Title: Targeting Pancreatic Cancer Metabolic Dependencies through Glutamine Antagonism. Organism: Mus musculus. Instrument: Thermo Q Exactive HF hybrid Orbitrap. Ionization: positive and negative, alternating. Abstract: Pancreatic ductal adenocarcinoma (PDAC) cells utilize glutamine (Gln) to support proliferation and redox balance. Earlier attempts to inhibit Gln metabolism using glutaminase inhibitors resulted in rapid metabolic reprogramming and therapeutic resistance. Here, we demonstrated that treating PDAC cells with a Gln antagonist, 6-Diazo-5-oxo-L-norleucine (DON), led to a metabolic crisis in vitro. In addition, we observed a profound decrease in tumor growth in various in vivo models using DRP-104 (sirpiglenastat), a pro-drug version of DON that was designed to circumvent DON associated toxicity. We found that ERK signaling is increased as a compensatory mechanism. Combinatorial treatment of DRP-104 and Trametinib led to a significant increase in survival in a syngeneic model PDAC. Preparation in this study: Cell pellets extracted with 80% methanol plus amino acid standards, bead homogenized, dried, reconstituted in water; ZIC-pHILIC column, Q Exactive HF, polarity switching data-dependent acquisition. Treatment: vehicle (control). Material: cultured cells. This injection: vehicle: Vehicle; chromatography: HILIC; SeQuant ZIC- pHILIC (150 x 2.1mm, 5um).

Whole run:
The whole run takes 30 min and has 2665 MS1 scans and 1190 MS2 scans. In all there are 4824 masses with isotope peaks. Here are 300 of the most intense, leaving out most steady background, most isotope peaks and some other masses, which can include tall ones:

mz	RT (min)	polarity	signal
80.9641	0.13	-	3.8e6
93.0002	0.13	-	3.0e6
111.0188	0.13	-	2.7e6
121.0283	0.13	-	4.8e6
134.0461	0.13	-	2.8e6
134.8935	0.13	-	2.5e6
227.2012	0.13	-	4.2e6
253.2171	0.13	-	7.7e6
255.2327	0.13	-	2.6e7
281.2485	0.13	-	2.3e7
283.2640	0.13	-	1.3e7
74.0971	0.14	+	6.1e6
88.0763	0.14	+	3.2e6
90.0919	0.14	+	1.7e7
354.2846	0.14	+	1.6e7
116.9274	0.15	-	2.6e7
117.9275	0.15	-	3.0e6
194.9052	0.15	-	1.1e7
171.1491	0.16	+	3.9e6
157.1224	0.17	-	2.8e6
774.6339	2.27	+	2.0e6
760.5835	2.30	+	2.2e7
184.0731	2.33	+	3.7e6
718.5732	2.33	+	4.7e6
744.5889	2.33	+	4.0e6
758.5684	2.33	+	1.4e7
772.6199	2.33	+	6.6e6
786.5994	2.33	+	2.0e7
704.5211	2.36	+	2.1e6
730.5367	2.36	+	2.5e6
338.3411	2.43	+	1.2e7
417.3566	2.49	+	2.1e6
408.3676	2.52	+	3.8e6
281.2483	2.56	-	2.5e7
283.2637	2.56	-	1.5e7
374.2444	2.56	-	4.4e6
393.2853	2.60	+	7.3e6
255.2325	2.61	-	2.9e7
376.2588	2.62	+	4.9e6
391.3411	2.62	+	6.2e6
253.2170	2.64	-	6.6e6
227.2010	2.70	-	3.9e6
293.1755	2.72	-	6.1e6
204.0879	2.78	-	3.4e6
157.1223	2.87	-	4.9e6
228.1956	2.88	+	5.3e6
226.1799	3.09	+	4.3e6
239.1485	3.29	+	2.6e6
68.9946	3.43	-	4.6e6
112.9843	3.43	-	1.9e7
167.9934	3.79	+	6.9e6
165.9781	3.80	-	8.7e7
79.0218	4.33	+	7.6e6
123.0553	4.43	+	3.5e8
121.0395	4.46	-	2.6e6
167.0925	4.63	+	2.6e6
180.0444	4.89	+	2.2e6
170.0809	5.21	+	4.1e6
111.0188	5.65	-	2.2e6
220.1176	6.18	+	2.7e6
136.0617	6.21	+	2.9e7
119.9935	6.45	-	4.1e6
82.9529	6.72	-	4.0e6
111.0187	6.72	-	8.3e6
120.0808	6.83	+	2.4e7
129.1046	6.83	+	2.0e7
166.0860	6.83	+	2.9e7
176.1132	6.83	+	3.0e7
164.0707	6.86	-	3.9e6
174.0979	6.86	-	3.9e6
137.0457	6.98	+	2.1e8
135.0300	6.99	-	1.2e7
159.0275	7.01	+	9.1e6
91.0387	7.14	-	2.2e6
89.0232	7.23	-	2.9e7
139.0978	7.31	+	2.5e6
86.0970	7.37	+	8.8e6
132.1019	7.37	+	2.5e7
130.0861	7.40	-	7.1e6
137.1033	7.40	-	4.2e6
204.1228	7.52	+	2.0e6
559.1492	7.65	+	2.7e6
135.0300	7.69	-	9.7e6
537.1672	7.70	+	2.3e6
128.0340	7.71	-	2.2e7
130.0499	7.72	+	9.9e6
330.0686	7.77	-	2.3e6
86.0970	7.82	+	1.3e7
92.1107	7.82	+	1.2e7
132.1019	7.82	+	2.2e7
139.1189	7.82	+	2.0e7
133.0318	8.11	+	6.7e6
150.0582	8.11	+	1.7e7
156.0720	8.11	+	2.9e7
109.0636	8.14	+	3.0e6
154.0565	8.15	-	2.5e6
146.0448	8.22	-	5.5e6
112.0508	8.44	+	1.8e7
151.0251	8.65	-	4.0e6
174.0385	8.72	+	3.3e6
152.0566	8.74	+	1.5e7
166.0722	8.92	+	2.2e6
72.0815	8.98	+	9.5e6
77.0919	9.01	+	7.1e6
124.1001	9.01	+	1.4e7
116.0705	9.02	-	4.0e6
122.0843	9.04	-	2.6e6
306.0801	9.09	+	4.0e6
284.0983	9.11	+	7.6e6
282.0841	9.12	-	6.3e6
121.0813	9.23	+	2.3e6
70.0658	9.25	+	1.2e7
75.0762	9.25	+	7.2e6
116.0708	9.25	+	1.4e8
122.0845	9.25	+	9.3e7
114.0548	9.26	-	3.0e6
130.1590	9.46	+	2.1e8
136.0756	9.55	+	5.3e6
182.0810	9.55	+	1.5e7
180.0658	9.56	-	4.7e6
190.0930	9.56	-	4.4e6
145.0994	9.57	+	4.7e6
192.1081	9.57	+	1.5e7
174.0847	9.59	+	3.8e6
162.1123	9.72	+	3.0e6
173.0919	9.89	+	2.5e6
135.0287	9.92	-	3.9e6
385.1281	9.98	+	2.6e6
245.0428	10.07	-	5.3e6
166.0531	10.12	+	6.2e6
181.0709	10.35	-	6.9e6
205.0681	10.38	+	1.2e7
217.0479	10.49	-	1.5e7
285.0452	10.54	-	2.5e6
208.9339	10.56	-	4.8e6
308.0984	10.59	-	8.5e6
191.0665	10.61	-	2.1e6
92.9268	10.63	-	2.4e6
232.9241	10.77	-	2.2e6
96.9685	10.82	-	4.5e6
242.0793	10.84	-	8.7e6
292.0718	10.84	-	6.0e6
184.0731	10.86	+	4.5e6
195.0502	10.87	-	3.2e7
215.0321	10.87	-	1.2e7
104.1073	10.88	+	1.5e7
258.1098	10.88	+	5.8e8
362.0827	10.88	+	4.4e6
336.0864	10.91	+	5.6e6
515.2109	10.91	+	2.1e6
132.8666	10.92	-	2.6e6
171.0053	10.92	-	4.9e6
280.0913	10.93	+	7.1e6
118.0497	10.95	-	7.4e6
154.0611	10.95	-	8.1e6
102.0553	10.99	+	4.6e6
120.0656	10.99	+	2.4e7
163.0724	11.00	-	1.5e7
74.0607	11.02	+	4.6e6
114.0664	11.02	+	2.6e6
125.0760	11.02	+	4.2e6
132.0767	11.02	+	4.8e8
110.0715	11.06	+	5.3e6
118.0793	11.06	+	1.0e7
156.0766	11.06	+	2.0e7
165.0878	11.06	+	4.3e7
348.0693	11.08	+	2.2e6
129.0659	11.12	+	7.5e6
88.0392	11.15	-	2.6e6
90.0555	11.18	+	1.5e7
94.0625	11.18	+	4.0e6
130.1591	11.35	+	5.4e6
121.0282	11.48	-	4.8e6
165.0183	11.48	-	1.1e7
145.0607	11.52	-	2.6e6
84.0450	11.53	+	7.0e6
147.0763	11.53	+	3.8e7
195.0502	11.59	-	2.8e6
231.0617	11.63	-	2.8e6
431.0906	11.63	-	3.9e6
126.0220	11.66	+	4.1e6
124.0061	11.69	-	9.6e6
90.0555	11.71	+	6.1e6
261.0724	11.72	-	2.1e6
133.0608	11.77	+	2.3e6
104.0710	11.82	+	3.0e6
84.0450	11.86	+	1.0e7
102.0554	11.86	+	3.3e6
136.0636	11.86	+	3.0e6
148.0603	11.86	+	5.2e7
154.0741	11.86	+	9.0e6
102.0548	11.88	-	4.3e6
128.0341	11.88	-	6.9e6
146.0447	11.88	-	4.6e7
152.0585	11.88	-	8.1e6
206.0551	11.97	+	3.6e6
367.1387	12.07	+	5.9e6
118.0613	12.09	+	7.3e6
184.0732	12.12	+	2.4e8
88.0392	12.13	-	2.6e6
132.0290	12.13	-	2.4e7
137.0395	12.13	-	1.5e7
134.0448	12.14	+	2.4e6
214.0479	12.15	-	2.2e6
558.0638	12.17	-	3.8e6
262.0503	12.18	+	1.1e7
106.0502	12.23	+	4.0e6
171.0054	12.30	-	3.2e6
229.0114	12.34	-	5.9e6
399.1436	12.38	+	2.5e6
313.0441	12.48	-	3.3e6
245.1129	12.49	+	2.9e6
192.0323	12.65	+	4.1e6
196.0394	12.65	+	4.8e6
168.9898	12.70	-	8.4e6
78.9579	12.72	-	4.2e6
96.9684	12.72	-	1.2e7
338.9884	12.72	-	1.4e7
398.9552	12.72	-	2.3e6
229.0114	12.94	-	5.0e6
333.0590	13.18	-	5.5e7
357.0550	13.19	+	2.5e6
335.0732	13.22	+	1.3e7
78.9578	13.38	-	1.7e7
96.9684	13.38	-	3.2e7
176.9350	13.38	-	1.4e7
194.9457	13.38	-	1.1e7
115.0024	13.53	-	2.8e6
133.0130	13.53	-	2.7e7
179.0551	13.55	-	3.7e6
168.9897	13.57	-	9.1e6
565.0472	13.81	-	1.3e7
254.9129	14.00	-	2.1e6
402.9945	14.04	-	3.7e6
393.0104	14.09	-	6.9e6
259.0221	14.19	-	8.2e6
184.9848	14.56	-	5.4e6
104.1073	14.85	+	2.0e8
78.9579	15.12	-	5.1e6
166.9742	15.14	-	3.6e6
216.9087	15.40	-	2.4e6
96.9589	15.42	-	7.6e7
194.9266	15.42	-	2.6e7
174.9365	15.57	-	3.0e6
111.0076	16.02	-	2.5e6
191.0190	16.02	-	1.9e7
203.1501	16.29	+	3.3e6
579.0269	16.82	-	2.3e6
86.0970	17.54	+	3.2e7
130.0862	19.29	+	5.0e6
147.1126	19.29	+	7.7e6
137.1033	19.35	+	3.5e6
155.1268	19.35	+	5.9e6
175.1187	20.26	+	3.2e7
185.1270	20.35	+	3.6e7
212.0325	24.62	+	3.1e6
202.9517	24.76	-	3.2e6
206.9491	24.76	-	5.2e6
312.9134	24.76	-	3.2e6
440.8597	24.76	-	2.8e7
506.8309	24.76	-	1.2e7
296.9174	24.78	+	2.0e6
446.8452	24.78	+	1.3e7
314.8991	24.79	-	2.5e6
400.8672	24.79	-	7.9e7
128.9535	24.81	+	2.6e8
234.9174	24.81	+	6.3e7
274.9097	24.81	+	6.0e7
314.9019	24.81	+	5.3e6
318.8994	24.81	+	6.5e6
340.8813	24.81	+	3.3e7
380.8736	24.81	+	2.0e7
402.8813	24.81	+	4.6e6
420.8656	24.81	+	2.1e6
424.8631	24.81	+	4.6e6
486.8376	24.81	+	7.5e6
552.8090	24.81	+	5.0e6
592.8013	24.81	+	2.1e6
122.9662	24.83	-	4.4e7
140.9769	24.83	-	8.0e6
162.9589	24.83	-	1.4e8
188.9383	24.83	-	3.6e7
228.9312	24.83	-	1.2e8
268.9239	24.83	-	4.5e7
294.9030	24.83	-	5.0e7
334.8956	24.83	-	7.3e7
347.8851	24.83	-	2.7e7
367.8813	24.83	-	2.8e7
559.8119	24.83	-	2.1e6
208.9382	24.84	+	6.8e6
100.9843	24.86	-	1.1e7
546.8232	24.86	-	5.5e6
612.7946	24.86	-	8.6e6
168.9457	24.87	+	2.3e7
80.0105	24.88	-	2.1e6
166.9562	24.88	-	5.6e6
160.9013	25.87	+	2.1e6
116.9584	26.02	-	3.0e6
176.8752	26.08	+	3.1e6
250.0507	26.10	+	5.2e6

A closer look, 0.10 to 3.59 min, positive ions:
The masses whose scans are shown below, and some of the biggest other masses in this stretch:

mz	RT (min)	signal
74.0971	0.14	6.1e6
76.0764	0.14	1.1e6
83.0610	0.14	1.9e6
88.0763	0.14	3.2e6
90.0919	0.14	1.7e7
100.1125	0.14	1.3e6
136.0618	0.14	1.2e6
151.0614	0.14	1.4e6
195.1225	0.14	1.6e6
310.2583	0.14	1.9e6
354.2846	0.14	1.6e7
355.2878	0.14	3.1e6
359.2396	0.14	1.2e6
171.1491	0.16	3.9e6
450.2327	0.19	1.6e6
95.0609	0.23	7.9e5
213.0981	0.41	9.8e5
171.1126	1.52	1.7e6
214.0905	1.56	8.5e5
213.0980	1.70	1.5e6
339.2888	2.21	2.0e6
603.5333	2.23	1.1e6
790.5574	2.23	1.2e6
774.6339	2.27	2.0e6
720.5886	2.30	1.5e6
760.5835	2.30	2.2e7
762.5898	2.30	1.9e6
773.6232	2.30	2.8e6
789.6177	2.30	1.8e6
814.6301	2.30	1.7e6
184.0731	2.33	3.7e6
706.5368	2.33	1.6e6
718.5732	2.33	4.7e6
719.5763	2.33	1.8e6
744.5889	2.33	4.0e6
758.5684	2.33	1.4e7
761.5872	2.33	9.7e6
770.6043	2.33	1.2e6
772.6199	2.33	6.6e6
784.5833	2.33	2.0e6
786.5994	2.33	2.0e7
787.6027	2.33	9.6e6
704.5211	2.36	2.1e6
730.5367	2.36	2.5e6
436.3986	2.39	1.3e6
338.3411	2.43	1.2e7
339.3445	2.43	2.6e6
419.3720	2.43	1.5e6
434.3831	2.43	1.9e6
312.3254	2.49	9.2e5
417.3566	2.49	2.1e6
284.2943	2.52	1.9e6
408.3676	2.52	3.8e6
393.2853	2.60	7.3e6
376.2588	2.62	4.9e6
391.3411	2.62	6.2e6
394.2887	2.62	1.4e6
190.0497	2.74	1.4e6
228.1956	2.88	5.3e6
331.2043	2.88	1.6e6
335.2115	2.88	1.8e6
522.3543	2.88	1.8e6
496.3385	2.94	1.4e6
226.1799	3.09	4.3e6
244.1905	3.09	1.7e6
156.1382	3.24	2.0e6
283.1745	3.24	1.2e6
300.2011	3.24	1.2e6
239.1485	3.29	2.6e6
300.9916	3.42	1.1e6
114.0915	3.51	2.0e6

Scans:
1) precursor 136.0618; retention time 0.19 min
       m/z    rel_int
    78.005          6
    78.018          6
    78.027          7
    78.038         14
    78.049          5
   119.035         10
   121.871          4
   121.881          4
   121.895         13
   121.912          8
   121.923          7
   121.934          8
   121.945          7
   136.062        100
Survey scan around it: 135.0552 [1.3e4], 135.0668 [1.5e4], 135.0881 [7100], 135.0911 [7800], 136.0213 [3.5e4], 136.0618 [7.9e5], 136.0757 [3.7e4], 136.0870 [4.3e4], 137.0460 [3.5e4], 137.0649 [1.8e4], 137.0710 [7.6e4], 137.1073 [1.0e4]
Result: Precursor loses NH3 to 119.035.

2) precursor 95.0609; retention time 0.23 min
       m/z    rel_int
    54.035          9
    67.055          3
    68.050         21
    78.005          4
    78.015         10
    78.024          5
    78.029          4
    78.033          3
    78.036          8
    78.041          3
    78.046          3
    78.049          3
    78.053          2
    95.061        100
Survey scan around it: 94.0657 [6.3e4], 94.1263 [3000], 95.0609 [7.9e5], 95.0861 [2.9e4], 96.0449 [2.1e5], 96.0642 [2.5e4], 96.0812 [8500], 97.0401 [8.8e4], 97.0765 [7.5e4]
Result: The ion is C5H7N2+.

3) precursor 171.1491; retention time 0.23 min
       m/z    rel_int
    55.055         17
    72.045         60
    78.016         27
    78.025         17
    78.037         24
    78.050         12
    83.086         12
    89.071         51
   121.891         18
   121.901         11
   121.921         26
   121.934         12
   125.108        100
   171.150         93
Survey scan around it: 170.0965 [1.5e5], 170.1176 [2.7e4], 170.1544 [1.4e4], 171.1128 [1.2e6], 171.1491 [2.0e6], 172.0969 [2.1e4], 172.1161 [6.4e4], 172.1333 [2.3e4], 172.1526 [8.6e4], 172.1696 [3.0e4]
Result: Tentative composition C9H19N2O+. Estimated probability 0.56.
Peak assignments: m/z 171.150 C9H19N2O+ precursor; m/z 125.108 C7H13N2+ (loss of C2H6O); m/z 89.071 C3H9N2O+ (loss of C6H10); m/z 83.086 C6H11+ (loss of C3H8N2O); m/z 72.045 C3H6NO+ (loss of C6H13N); m/z 55.055 C4H7+
Candidates for C9H18N2O [M+H]+, with the chance of each: 3-Cyclohexyl-1,1-dimethylurea, CN(C)C(=O)NC1CCCCC1 (18%); none of these (82%)

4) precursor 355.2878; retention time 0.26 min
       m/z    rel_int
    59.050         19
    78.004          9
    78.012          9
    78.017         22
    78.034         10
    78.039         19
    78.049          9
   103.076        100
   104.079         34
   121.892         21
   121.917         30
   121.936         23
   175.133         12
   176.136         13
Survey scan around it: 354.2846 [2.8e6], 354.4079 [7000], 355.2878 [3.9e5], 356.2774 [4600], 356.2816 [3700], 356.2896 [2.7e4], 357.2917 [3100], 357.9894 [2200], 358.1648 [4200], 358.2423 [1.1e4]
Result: Tentative composition C17H40NO6+. The selected precursor is its M+1 isotope peak.

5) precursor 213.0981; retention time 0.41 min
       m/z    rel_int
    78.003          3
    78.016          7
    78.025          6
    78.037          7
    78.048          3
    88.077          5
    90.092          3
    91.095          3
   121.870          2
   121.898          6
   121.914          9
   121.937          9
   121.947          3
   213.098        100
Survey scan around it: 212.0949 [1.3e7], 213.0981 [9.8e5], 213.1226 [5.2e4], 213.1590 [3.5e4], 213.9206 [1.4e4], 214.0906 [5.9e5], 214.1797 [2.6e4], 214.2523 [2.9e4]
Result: Tentative composition C7H18NO4S+. The selected precursor is its M+1 isotope peak.

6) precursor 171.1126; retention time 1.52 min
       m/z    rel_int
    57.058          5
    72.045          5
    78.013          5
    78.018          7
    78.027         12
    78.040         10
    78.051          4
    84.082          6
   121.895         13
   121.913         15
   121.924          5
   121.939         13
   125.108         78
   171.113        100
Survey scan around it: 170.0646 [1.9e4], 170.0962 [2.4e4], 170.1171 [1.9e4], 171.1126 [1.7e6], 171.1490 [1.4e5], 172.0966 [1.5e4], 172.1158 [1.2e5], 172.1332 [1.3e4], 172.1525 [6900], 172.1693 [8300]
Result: Ion C8H15N2O2+, likely [M+H]+ of C8H14N2O2; structure open. Estimated probability 0.80. Class: Carboxylic acids and derivatives.
Peak assignments: m/z 171.113 C8H15N2O2+ precursor; m/z 125.108 C7H13N2+ (loss of CH2O2); m/z 84.082 C5H10N+ (loss of C3H5NO2); m/z 72.045 C3H6NO+ (loss of C5H9NO)

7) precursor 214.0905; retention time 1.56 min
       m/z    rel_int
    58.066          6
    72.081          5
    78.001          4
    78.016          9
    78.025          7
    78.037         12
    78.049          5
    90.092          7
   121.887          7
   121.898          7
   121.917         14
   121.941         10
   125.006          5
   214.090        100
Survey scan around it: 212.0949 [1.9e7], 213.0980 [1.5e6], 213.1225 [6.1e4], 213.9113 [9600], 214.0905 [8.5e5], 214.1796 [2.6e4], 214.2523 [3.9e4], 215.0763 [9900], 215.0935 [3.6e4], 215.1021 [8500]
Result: Tentative composition C7H18NO4S+. The selected precursor is its M+2 isotope peak.

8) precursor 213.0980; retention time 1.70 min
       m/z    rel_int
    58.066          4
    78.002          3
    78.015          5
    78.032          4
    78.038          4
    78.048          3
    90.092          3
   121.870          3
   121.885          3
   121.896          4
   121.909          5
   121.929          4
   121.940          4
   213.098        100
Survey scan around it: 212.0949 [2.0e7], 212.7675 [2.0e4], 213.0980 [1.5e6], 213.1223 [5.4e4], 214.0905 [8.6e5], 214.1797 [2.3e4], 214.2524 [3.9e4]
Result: The ion is C7H18NO4S+. The selected precursor is its M+1 isotope peak.

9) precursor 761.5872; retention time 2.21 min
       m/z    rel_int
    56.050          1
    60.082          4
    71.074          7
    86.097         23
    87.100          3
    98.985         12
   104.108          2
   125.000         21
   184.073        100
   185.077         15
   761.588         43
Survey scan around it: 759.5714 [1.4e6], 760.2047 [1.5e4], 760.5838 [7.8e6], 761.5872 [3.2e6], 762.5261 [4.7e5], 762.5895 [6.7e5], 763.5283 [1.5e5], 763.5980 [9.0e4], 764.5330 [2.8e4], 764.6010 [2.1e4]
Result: The ion is C42H83NO8P+. Estimated probability 0.97. Class: Glycerophospholipids. The selected precursor is its M+1 isotope peak.

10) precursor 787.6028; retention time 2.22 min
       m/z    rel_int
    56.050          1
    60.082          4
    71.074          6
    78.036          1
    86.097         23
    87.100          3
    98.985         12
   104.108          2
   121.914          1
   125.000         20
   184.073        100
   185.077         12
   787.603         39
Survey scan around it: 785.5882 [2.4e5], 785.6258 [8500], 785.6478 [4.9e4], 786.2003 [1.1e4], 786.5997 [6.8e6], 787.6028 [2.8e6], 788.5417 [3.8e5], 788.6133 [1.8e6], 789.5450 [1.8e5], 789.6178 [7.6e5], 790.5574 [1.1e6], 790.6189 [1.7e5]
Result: The ion is C44H85NO8P+. Estimated probability 0.95. Class: Glycerophospholipids. The selected precursor is its M+1 isotope peak.

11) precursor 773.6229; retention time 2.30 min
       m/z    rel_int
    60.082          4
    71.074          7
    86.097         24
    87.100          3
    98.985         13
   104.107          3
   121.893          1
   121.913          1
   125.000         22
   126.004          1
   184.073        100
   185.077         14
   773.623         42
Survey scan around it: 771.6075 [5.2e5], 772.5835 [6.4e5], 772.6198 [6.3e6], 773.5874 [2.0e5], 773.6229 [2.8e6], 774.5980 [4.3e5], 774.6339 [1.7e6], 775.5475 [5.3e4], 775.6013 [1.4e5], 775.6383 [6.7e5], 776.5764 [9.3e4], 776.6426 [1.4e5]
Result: [M+H]+ of PC O-36:2, C44H86NO7P. The selected precursor is its M+1 isotope peak. Estimated probability 0.90.

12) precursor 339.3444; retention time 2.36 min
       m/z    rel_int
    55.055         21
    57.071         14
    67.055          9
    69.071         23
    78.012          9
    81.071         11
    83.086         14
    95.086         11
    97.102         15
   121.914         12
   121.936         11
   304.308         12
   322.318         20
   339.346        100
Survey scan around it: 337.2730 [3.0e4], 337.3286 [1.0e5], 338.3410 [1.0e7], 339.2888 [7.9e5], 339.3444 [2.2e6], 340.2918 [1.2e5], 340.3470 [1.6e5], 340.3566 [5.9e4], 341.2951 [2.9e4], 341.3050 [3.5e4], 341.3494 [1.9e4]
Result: [M+H]+ of FA 22:1 amide, C22H43NO. The selected precursor is its M+1 isotope peak. Estimated probability 0.90.

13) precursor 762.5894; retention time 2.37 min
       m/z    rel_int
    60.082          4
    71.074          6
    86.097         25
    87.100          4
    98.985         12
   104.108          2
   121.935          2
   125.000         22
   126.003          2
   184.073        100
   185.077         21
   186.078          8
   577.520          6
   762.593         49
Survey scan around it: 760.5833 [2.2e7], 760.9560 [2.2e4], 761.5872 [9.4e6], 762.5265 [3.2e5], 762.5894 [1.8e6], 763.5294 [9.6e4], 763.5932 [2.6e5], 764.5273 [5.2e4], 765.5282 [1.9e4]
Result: Ion C42H83NO8P+, likely [M+H]+ of C42H82NO8P; structure open. Estimated probability 0.79. Class: Glycerophospholipids. The selected precursor is its M+2 isotope peak.

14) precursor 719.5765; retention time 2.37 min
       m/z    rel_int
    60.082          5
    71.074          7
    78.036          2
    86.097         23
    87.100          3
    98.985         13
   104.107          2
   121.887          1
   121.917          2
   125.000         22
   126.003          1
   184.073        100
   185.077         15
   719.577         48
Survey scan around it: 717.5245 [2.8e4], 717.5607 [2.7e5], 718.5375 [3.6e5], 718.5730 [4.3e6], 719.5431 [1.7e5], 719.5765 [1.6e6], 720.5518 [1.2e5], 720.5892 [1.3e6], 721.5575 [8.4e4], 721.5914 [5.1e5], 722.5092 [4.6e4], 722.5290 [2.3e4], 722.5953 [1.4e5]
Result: [M+H]+ of PC O-32:1, C40H80NO7P. The selected precursor is its M+1 isotope peak. Estimated probability 0.90.

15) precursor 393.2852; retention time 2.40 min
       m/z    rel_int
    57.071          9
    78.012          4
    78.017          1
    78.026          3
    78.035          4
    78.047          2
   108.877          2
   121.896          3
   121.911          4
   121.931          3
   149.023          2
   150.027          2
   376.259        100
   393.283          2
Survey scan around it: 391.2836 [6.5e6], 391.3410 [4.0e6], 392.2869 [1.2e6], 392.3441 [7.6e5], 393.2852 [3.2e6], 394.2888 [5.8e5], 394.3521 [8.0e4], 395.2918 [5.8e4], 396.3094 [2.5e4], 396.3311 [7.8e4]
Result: The ion is C21H37N4O3+. This ion alone may not settle the call.

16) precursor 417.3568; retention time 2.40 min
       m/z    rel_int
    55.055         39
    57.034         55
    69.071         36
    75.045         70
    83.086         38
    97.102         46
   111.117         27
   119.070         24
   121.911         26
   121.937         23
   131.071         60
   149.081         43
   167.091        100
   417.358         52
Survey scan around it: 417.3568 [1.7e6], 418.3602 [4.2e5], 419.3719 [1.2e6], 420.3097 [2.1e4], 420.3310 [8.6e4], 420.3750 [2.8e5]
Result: Ion C24H49O5+, likely [M+H]+ of C24H48O5; structure open. Estimated probability 0.85. Class: Glycerolipids.
Peak assignments: m/z 417.358 C24H49O5+ precursor; m/z 167.091 C6H15O5+; m/z 149.081 C6H13O4+; m/z 131.071 C6H11O3+; m/z 119.070 C5H11O3+; m/z 111.117 C8H15+; m/z 97.102 C7H13+; m/z 83.086 C6H11+; m/z 75.045 C3H7O2+; m/z 69.071 C5H9+; m/z 57.034 C3H5O+; m/z 55.055 C4H7+
Candidates for C24H48O5 [M+H]+, with the chance of each: CCCCCCCCC=CCCCCCCCCOCC(O)COCC(O)CO (44%); CCCCCCCCC=CCCCCCCCCOC(CO)COCC(O)CO (12%); none of these (44%)

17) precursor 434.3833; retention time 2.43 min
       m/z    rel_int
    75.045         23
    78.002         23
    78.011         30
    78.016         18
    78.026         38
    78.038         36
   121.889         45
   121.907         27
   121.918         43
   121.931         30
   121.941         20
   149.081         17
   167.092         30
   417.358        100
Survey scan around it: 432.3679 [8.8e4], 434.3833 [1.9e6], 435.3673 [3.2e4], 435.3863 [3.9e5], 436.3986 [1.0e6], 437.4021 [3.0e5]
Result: Elutes with scan 16, and together they fit one molecule, C24H48O5, as [M+H]+ there and [M+NH4]+ here. So this ion is probably C24H52NO5+.

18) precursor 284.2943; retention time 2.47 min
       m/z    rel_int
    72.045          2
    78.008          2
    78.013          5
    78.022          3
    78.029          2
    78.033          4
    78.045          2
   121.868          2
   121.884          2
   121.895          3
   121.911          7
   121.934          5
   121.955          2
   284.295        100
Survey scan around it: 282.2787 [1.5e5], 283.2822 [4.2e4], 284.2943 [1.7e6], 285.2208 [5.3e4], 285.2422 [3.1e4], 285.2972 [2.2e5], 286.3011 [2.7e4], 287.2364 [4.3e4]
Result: Tentative composition C18H38NO+. This scan alone may not settle the call.

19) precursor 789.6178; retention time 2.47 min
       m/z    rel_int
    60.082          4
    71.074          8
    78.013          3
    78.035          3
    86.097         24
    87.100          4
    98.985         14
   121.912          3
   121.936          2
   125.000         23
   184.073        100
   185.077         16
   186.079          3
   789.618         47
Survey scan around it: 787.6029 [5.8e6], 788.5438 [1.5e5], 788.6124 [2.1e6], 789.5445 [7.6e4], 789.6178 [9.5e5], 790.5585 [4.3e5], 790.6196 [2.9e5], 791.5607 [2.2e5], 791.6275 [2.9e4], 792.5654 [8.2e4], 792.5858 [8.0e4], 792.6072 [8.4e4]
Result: Likely the lipid PC 36:1 (C44H86NO8P, [M+H]+). The selected precursor is its M+1 isotope peak. Estimated probability 0.89.

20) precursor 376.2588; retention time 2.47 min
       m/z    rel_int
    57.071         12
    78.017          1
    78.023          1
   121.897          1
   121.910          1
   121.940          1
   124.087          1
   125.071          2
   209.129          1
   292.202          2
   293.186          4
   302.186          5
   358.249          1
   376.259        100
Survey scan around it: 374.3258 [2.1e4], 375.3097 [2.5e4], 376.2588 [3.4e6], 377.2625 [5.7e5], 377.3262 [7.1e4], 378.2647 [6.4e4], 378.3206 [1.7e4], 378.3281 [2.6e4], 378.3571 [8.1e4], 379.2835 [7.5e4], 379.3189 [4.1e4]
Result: Ion C21H34N3O3+, likely [M+H]+ of C21H33N3O3; structure open. This ion alone may not settle the call. Estimated probability 0.70.
Peak assignments: m/z 376.259 C21H34N3O3+ precursor; m/z 358.249 C21H32N3O2+ (loss of H2O); m/z 209.129 C11H17N2O2+; m/z 125.071 C6H9N2O+; m/z 124.087 C6H10N3+; m/z 57.071 C4H9+

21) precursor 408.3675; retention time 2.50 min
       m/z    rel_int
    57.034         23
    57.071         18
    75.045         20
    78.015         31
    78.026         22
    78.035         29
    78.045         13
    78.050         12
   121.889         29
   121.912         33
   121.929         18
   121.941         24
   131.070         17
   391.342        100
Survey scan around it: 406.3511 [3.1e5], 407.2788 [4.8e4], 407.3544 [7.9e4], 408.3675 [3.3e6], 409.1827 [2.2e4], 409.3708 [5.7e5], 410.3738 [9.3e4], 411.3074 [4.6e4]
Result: No confident match or formula.

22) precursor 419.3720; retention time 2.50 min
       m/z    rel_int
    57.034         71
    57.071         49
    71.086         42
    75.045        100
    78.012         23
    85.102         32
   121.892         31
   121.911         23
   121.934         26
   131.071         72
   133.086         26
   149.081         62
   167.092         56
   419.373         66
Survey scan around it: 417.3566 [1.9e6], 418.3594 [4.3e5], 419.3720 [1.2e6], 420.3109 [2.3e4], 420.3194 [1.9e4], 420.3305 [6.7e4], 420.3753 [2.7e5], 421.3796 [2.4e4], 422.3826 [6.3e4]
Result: [M+H]+ of C24H50O5; a weak lead is 3-(2-hydroxy-3-octadecoxypropoxy)propane-1,2-diol, CCCCCCCCCCCCCCCCCCOCC(O)COCC(O)CO or something close to it. Estimated probability 0.52. Class: Glycerolipids.
Peak assignments: m/z 419.373 C24H51O5+ precursor; m/z 167.092 C6H15O5+; m/z 149.081 C6H13O4+; m/z 131.071 C6H11O3+; m/z 85.102 C6H13+; m/z 75.045 C3H7O2+; m/z 71.086 C5H11+; m/z 57.071 C4H9+; m/z 57.034 C3H5O+
Candidates for C24H50O5 [M+H]+, with the chance of each: 3-(2-hydroxy-3-octadecoxypropoxy)propane-1,2-diol, CCCCCCCCCCCCCCCCCCOCC(O)COCC(O)CO (29%); CC(C)CCCCCCCCCCCCCCCOCC(O)COCC(O)CO (23%); CCCCCCC(C)CCCCCCCCCCOCC(O)COCC(O)CO (5%); none of these (43%)

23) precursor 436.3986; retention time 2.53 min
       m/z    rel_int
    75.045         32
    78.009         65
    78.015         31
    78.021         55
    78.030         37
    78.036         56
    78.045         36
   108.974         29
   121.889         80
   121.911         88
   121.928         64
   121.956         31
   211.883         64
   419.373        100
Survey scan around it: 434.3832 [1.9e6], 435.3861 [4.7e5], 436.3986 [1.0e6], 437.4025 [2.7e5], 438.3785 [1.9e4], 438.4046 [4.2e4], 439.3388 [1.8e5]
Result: Appears at about the same time as scan 22, and together they fit one molecule, C24H50O5, as [M+H]+ there and [M+NH4]+ here. So this ion is probably C24H54NO5+.

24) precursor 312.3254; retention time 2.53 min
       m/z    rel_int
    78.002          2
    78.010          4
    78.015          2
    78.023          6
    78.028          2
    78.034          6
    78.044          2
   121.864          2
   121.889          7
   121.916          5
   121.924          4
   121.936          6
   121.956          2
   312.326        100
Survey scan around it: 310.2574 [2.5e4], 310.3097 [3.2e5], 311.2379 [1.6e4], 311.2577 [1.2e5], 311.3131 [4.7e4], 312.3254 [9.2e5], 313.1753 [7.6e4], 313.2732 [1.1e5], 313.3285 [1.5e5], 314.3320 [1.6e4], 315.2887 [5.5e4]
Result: Unknown.

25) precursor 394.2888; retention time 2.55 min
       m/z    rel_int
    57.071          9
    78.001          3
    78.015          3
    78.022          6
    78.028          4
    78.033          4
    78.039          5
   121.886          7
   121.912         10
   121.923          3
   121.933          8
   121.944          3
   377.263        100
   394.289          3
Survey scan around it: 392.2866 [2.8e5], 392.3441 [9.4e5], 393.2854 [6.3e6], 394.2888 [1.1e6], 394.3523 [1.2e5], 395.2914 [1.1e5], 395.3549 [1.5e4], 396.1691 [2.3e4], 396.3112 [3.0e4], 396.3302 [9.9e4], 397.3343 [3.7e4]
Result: Tentative composition C21H37N4O3+. The selected precursor is its M+1 isotope peak.

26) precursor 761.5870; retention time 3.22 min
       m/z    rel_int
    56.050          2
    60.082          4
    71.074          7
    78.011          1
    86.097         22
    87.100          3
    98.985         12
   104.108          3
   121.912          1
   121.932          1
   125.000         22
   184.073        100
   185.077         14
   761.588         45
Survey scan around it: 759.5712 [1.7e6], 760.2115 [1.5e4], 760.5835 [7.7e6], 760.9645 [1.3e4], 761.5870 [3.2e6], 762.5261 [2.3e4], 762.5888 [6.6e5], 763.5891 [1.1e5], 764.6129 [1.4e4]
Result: The ion is C42H83NO8P+. Estimated probability 0.96. Class: Glycerophospholipids. The selected precursor is its M+1 isotope peak.

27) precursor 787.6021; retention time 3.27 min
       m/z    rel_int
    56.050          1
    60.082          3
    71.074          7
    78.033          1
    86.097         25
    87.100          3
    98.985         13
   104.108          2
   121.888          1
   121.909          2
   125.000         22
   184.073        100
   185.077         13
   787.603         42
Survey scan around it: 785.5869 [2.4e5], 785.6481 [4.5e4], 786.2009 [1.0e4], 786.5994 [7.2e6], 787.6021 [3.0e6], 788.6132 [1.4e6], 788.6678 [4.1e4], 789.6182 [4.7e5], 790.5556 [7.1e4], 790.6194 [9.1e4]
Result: The ion is C44H85NO8P+. Estimated probability 0.95. Class: Glycerophospholipids. The selected precursor is its M+1 isotope peak.

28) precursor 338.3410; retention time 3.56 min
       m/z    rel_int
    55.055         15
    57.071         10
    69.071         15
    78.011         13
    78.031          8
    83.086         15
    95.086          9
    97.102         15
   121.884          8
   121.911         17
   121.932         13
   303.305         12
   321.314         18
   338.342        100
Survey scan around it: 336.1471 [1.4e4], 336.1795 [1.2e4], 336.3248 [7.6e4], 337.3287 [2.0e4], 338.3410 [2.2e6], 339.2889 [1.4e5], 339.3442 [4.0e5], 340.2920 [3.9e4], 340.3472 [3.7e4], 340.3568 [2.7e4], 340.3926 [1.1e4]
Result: The ion is C22H44NO+. Estimated probability 0.97.
Peak assignments: m/z 338.342 C22H44NO+ precursor; m/z 97.102 C7H13+; m/z 95.086 C7H11+; m/z 83.086 C6H11+; m/z 69.071 C5H9+; m/z 57.071 C4H9+; m/z 55.055 C4H7+

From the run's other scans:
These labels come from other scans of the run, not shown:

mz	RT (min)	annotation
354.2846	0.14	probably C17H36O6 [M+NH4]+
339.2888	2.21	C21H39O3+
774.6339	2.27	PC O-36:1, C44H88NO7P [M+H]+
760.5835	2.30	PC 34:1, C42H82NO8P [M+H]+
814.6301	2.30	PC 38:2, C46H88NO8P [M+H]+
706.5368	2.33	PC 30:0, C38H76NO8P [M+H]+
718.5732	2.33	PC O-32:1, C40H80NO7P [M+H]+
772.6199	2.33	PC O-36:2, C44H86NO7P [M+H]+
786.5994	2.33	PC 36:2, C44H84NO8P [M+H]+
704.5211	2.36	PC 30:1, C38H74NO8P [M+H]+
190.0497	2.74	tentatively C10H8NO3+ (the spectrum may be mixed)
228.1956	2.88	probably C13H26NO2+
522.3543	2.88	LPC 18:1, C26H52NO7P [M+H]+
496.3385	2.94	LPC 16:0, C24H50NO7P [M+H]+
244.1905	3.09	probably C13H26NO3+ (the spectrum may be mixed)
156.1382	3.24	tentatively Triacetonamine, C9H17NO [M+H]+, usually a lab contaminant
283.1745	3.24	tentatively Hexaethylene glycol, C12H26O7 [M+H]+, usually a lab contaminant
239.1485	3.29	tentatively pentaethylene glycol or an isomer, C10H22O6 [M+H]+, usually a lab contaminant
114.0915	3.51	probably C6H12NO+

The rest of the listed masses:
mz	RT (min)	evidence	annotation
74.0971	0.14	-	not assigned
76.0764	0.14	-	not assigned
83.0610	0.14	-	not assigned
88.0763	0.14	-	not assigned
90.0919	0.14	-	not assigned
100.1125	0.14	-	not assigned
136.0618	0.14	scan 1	not assigned
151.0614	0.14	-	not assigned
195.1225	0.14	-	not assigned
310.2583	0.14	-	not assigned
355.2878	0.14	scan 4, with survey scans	probably an isotope peak of 354.2846
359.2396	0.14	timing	probably [M+Na]+ of the molecule that gives 354.2846 (C17H36O6)
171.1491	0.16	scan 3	tentatively C9H19N2O+
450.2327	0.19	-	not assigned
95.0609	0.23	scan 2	probably C5H7N2+
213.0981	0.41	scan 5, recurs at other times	perhaps an isotope peak of C7H18NO4S+ (perhaps background, or a peak's tail)
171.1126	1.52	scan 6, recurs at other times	probably C8H14N2O2 [M+H]+ (perhaps background, or a peak's tail)
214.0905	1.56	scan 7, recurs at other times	perhaps an isotope peak of C7H18NO4S+ (perhaps background, or a peak's tail)
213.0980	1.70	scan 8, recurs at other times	perhaps an isotope peak of C7H18NO4S+ (perhaps background, or a peak's tail)
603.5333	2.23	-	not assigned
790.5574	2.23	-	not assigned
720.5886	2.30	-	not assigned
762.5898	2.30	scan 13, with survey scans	probably an isotope peak of 760.5835
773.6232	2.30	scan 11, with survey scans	probably an isotope peak of 772.6199
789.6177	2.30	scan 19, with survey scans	probably an isotope peak of 786.5994
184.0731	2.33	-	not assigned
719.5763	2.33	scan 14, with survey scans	probably an isotope peak of 718.5732
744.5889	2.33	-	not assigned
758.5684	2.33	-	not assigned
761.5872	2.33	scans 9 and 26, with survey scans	probably an isotope peak of 760.5835
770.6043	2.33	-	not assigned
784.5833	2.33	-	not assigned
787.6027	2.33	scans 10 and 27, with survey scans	probably an isotope peak of 786.5994
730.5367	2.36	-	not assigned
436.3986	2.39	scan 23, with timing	probably [M+NH4]+ of the molecule that gives 419.3720 (C24H50O5), usually a lab contaminant
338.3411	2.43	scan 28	C22H44NO+
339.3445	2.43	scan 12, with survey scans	probably an isotope peak of 338.3411
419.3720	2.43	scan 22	tentatively 3-(2-hydroxy-3-octadecoxypropoxy)propane-1,2-diol or an isomer, C24H50O5 [M+H]+, usually a lab contaminant
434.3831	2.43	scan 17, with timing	probably [M+NH4]+ of the molecule that gives 417.3566 (C24H48O5)
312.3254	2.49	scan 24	not assigned
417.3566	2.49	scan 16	probably C24H48O5 [M+H]+
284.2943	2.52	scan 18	tentatively C18H38NO+
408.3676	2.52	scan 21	not assigned
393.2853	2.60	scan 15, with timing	probably [M+NH4]+ of the molecule that gives 376.2588 (C21H33N3O3)
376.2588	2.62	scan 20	probably C21H33N3O3 [M+H]+
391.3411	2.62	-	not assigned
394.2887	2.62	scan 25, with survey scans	probably an isotope peak of 393.2853
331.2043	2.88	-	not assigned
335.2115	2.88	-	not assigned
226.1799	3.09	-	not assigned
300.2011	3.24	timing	probably [M+NH4]+ of the molecule that gives 283.1745 (tentatively Hexaethylene glycol), usually a lab contaminant
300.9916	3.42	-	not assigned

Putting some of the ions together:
- At 0.14 min, 2 masses probably come from one molecule, C17H36O6: 354.2846 [M+NH4]+ and 359.2396 [M+Na]+.
- At 2.43 min, 2 masses probably come from one molecule, tentatively 3-(2-hydroxy-3-octadecoxypropoxy)propane-1,2-diol or an isomer (C24H50O5), usually a lab contaminant: 419.3720 [M+H]+ and 436.3986 [M+NH4]+.
- At 2.49 min, 2 masses probably come from one molecule, C24H48O5: 417.3566 [M+H]+ and 434.3831 [M+NH4]+.
- At 2.62 min, 2 masses probably come from one molecule, C21H33N3O3: 376.2588 [M+H]+ and 393.2853 [M+NH4]+.
- At 3.24 min, 2 masses probably come from one molecule, tentatively Hexaethylene glycol (C12H26O7), usually a lab contaminant: 283.1745 [M+H]+ and 300.2011 [M+NH4]+.